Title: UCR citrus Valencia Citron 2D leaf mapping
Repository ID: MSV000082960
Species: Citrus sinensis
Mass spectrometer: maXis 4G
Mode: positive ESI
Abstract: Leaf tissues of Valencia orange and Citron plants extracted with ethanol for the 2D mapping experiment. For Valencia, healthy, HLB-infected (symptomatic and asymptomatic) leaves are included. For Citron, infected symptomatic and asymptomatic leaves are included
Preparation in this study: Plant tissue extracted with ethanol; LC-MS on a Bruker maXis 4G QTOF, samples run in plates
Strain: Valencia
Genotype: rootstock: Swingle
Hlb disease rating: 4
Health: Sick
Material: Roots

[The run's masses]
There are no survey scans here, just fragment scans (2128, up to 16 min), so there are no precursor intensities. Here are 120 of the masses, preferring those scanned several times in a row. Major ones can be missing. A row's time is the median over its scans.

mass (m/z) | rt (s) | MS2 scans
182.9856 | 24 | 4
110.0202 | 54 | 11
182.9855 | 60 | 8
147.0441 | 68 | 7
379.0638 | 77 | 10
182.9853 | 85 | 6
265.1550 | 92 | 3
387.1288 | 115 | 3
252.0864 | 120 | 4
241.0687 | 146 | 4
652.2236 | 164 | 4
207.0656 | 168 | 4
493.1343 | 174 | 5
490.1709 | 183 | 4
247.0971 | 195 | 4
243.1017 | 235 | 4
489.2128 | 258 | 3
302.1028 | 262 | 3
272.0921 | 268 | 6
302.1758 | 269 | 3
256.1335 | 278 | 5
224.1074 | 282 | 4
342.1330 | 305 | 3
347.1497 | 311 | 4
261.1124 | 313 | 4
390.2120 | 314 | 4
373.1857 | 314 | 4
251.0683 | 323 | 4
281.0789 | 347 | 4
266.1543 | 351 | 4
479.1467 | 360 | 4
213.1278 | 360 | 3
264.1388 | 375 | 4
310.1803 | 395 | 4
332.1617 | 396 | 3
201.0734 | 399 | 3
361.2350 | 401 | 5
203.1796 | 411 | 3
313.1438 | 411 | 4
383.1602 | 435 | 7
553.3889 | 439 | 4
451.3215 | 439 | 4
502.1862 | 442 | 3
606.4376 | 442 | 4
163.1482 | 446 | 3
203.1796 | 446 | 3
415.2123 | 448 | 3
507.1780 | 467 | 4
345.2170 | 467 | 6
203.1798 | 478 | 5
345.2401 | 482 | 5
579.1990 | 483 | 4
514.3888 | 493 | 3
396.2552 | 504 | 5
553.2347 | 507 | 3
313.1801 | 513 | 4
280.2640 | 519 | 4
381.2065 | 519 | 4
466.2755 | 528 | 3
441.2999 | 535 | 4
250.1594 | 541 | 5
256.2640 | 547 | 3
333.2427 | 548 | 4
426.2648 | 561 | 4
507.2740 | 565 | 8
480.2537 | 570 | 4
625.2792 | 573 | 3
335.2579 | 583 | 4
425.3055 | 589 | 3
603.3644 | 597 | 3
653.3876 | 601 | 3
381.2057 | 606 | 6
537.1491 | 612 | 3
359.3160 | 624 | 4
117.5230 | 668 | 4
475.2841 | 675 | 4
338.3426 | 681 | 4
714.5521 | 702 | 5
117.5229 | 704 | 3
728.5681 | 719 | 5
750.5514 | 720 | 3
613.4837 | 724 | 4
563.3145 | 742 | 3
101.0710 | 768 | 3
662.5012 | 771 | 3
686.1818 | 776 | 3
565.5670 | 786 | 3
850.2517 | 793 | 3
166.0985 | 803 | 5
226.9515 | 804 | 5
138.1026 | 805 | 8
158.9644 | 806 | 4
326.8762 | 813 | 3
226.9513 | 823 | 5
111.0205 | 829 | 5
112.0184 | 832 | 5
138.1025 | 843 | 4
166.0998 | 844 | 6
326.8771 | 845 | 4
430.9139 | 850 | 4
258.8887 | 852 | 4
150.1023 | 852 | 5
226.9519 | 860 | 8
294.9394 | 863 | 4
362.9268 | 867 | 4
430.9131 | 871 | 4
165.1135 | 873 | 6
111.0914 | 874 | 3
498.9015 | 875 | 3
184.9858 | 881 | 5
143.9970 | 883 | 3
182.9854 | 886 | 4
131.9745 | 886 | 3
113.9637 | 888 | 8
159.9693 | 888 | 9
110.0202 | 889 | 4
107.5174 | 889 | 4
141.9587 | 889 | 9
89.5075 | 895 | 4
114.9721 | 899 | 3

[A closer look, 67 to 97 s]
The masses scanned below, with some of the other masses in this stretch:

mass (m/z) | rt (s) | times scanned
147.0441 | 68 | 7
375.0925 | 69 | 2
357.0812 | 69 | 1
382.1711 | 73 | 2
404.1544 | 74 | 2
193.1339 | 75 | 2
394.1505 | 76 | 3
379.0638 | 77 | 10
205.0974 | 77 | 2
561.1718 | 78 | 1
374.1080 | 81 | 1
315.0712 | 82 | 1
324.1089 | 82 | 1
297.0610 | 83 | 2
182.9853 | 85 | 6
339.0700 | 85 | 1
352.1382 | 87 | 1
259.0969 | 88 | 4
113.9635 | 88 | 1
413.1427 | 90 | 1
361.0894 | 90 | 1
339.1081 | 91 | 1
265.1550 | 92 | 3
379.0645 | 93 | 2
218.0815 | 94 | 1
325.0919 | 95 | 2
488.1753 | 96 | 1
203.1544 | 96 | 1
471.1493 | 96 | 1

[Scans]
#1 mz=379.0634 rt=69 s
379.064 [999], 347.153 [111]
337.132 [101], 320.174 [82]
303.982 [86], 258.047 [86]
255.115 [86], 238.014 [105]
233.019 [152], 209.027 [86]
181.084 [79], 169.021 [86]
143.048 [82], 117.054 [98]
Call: Best ion formula, uncertain: C15H16NaO10+. This scan alone may not settle the call.

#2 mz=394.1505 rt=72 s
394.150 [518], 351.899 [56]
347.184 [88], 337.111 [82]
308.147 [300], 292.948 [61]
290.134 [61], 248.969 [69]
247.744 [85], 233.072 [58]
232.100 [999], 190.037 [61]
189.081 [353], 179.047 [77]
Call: Best ion formula, uncertain: C19H24NO8+. This scan alone may not settle the call. Some main peaks are unassigned, so the spectrum may be mixed.

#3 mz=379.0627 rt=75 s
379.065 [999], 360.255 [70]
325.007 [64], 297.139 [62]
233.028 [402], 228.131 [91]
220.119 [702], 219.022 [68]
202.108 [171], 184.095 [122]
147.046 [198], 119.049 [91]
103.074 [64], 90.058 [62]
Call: Best ion formula, uncertain: C15H16NaO10+. This scan alone may not settle the call.

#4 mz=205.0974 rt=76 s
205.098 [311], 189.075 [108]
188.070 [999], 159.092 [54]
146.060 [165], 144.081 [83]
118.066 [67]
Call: Neutral formula C11H12N2O2 ([M+H]+); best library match Tryptophan, SMILES O=C(O)C(N)Cc1c[nH]c2ccccc12. The isomer O=C(O)CNCc1c[nH]c2ccccc12 fits about as well. Class: Indoles and derivatives.
Peaks: 118.066: C8H8N+ loss of C3H5NO2; 144.081: C10H10N+ loss of CH3NO2; 146.060: C9H8NO+ loss of C2H5NO; 159.092: C10H11N2+ loss of CH2O2; 188.070: C11H10NO2+ loss of NH3; 205.098: C11H13N2O2+ (precursor)

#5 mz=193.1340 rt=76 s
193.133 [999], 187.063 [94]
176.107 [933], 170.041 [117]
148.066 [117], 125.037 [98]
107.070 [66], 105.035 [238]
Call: Ion C11H17N2O+, likely [M+H]+ of C11H16N2O; structure open. This scan alone may not settle the call.
Ranked candidates for C11H16N2O [M+H]+: Aminobutyl benzamide, NCCCCNC(=O)c1ccccc1 (0.24); none of these (0.76)
Peaks: 176.107: C11H14NO+ loss of NH3; 193.133: C11H17N2O+ (precursor)

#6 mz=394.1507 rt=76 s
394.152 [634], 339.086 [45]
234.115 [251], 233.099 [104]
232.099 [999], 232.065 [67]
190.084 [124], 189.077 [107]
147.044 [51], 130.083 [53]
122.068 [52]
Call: Best ion formula, uncertain: C19H24NO8+. This scan alone may not settle the call.

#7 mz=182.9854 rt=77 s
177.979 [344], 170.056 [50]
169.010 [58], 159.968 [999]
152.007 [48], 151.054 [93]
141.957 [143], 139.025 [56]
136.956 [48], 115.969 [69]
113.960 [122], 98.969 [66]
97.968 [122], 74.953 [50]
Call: Reads as inorganic or metal-containing ion.

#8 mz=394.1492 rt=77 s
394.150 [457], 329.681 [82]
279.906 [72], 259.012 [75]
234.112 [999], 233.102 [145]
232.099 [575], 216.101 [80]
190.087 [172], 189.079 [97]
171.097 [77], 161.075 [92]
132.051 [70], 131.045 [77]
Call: Best ion formula, uncertain: C19H24NO8+. This scan alone may not settle the call.
Peaks: 190.087: C11H12NO2+; 216.101: C13H14NO2+; 234.112: C13H16NO3+; 394.150: C19H24NO8+ (precursor)

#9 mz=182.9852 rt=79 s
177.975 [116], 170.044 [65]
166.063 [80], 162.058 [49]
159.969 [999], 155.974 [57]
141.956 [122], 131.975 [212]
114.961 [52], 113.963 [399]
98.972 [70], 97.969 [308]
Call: Reads as inorganic or metal-containing ion.

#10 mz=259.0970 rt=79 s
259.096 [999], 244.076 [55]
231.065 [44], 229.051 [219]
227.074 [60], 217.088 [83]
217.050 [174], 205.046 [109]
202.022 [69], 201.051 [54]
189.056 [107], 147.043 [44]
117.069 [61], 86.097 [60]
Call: Neutral losses: C2H4 to 231.065, C3H6 to 217.050. By mass alone: 86.097 C5H12N+. No confident formula. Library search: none.

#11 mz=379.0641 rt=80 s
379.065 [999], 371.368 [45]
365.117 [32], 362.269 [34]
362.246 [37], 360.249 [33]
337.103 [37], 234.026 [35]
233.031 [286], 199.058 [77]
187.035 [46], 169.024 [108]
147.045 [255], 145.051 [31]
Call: Best ion formula, uncertain: C15H16NaO10+. This scan alone may not settle the call.

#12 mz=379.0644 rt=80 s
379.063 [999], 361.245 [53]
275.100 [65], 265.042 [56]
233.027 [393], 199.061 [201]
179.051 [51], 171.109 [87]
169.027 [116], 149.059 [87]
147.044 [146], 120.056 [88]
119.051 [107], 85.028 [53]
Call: Best ion formula, uncertain: C15H16NaO10+.
Ranked candidates for C15H16O10 [M+Na]+: Coumaroyl + C6H9O8, O=C(C=Cc1ccc(O)cc1)OC(C(=O)O)C(O)C(O)C(O)C(=O)O (0.18); none of these (0.82)
Peaks: 85.028: C4H5O2+; 120.056: C8H8O+•; 147.044: C9H7O2+; 149.059: C9H9O2+; 169.027: C9H6NaO2+; 199.061: C9H11O5+; 233.027: C6H10NaO8+; 379.063: C15H16NaO10+ (precursor)

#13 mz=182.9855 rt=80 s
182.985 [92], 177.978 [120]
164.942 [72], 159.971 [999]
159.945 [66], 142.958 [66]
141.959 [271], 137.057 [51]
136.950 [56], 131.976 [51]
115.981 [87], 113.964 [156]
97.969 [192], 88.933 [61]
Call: Reads as inorganic or metal-containing ion.

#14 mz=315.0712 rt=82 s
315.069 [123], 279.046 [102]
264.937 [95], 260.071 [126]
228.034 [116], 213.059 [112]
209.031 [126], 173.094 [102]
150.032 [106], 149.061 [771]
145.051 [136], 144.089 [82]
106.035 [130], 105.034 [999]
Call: [M+H]+ of C13H14O9; best candidate, uncertain: 2-benzoyloxy-3,4,5-trihydroxyhexanedioic acid, O=C(OC(C(=O)O)C(O)C(O)C(O)C(=O)O)c1ccccc1. This scan alone may not settle the call.
Ranked candidates for C13H14O9 [M+H]+: 2-benzoyloxy-3,4,5-trihydroxyhexanedioic acid, O=C(OC(C(=O)O)C(O)C(O)C(O)C(=O)O)c1ccccc1 (0.59); none of these (0.41)
Peaks: 105.034: C7H5O+; 149.061: C9H9O2+; 150.032: C8H6O3+•; 315.069: C13H15O9+ (precursor)

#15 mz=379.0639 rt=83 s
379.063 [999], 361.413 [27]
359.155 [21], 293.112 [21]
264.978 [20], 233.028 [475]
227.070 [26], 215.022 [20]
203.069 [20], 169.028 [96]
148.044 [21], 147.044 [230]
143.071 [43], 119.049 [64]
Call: Ion C15H16NaO10+, likely [M+Na]+ of C15H16O10; structure open. This scan alone may not settle the call.
Ranked candidates for C15H16O10 [M+Na]+: Coumaroyl + C6H9O8, O=C(C=Cc1ccc(O)cc1)OC(C(=O)O)C(O)C(O)C(O)C(=O)O (0.17); none of these (0.83)
Peaks: 119.049: C8H7O+; 143.071: C7H11O3+; 147.044: C9H7O2+; 227.070: C14H11O3+; 233.028: C6H10NaO8+; 379.063: C15H16NaO10+ (precursor)

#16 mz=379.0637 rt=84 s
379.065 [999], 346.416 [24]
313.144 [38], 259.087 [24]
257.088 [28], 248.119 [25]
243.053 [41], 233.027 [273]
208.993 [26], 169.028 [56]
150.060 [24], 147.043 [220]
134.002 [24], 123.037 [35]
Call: Ion C15H16NaO10+, likely [M+Na]+ of C15H16O10; structure open. This scan alone may not settle the call.
Ranked candidates for C15H16O10 [M+Na]+: Coumaroyl + C6H9O8, O=C(C=Cc1ccc(O)cc1)OC(C(=O)O)C(O)C(O)C(O)C(=O)O (0.17); none of these (0.83)
Peaks: 147.043: C9H7O2+; 208.993: C5H5O9+; 233.027: C6H10NaO8+; 379.065: C15H16NaO10+ (precursor)

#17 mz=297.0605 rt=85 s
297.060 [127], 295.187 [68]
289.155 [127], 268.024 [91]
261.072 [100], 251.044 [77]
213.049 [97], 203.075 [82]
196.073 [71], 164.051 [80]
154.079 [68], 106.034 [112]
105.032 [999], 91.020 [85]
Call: Best ion formula, uncertain: C13H13O8+. This scan alone may not settle the call. Some main peaks are unassigned, so the spectrum may be mixed.

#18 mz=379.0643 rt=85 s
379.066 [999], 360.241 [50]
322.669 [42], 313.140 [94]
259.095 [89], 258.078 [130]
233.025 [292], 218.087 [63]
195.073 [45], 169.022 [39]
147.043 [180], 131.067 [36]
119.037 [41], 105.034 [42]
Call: Best ion formula, uncertain: C15H16NaO10+. This scan alone may not settle the call.

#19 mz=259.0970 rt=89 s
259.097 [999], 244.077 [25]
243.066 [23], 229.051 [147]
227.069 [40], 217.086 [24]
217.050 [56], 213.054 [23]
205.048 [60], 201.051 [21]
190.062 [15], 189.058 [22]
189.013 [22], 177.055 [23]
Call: Ion formula C15H15O4+; adduct and structure open.

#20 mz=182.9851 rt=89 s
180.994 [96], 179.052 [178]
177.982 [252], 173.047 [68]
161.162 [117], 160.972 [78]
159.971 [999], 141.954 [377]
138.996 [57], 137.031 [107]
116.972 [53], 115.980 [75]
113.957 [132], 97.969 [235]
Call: Reads as inorganic or metal-containing ion.

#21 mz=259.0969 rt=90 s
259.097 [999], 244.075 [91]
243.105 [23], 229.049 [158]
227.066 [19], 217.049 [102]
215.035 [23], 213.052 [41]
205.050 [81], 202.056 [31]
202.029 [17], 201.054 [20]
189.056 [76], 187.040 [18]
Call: Ion formula C15H15O4+; adduct and structure open. May be an in-source fragment.

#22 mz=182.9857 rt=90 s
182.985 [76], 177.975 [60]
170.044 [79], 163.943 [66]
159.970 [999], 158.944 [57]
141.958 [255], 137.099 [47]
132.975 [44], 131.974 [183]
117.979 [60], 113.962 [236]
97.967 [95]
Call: Reads as inorganic or metal-containing ion.

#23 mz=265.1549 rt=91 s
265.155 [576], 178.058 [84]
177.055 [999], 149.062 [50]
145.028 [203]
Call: C14H20N2O3, seen as [M+H]+. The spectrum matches Feruloylputrescine, COc1cc(C=CC(=O)NCCCCN)ccc1O (MSI level 2). Compound class: Cinnamic acids and derivatives.
Peaks: 145.028: C9H5O2+; 177.055: C10H9O3+ feruloyl acylium; 265.155: C14H21N2O3+ (precursor)

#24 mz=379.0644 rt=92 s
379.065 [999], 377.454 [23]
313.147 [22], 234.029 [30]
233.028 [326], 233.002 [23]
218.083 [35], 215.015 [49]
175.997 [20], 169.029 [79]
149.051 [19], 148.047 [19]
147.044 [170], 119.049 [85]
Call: [M+Na]+ of C15H16O10; best candidate, uncertain: Coumaroyl + C6H9O8, O=C(C=Cc1ccc(O)cc1)OC(C(=O)O)C(O)C(O)C(O)C(=O)O.
Ranked candidates for C15H16O10 [M+Na]+: Coumaroyl + C6H9O8, O=C(C=Cc1ccc(O)cc1)OC(C(=O)O)C(O)C(O)C(O)C(=O)O (0.61); none of these (0.39)
Peaks: 119.049: C8H7O+; 147.044: C9H7O2+; 233.028: C6H10NaO8+; 379.065: C15H16NaO10+ (precursor)

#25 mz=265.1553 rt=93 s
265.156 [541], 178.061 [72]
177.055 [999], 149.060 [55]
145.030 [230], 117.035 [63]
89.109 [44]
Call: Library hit: Feruloylputrescine; C14H20N2O3; [M+H]+; COc1cc(C=CC(=O)NCCCCN)ccc1O. Class: Phenylpropanoids and polyketides > Cinnamic acids and derivatives.
Peaks: 145.030: C9H5O2+; 149.060: C9H9O2+ (piece *C=Cc1ccc(O)c(OC)c1); 177.055: C10H9O3+ feruloyl acylium; 265.156: C14H21N2O3+ (precursor)

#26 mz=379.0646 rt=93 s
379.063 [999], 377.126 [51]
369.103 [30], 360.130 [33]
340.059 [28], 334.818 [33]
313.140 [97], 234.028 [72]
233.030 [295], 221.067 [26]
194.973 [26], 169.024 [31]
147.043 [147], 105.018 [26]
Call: Tentatively Coumaroyl + C6H9O8, O=C(C=Cc1ccc(O)cc1)OC(C(=O)O)C(O)C(O)C(O)C(=O)O or a related isomer (C15H16O10, [M+Na]+). This scan alone may not settle the call.
Ranked candidates for C15H16O10 [M+Na]+: Coumaroyl + C6H9O8, O=C(C=Cc1ccc(O)cc1)OC(C(=O)O)C(O)C(O)C(O)C(=O)O (0.22); none of these (0.78)
Peaks: 105.018: C3H5O4+; 147.043: C7H8NaO2+; 221.067: C8H13O7+; 233.030: C8H9O8+; 379.063: C15H16NaO10+ (precursor)

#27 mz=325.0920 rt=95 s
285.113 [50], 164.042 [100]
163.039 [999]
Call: Best ion formula, uncertain: C15H17O8+.
Peaks: 163.039: C9H7O3+

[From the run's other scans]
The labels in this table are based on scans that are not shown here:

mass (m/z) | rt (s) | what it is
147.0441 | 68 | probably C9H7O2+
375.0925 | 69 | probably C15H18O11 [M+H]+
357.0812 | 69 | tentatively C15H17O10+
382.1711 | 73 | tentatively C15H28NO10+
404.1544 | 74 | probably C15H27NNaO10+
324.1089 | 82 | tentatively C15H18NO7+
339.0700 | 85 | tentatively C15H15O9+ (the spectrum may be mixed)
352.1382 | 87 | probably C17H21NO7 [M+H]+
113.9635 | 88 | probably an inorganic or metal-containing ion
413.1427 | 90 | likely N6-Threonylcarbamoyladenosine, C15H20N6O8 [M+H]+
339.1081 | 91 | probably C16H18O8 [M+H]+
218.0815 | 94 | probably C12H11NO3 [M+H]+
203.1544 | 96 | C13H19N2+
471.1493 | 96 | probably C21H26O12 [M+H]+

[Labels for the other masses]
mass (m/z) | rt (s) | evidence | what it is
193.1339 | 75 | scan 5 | probably C11H16N2O [M+H]+
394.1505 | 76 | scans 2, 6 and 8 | tentatively C19H24NO8+ (the spectrum may be mixed)
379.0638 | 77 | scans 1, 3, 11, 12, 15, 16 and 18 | probably C15H16O10 [M+Na]+
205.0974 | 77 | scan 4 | putatively Tryptophan or an isomer, C11H12N2O2 [M+H]+
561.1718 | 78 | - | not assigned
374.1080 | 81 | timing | probably [M+NH4]+ of the molecule that gives 379.0638 (C15H16O10)
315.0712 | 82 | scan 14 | tentatively 2-benzoyloxy-3,4,5-trihydroxyhexanedioic acid, C13H14O9 [M+H]+
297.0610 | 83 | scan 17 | tentatively C13H13O8+ (the spectrum may be mixed)
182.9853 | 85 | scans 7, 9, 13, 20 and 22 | probably an inorganic or metal-containing ion
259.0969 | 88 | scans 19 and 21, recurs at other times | probably C15H15O4+ (perhaps background, or a peak's tail)
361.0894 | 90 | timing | probably [M+Na]+ of the molecule that gives 339.1081 (C16H18O8)
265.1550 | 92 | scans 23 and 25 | putatively Feruloylputrescine, C14H20N2O3 [M+H]+
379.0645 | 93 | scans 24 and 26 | tentatively Coumaroyl + C6H9O8, C15H16O10 [M+Na]+
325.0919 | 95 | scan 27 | tentatively C15H17O8+
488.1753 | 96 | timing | probably [M+NH4]+ of the molecule that gives 471.1493 (C21H26O12)

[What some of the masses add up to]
- At 77 s, 2 masses probably come from one molecule, C15H16O10: 379.0638 [M+Na]+ and 374.1080 [M+NH4]+.
- At 91 s, 2 masses probably come from one molecule, C16H18O8: 339.1081 [M+H]+ and 361.0894 [M+Na]+.
- At 96 s, 2 masses probably come from one molecule, C21H26O12: 471.1493 [M+H]+ and 488.1753 [M+NH4]+.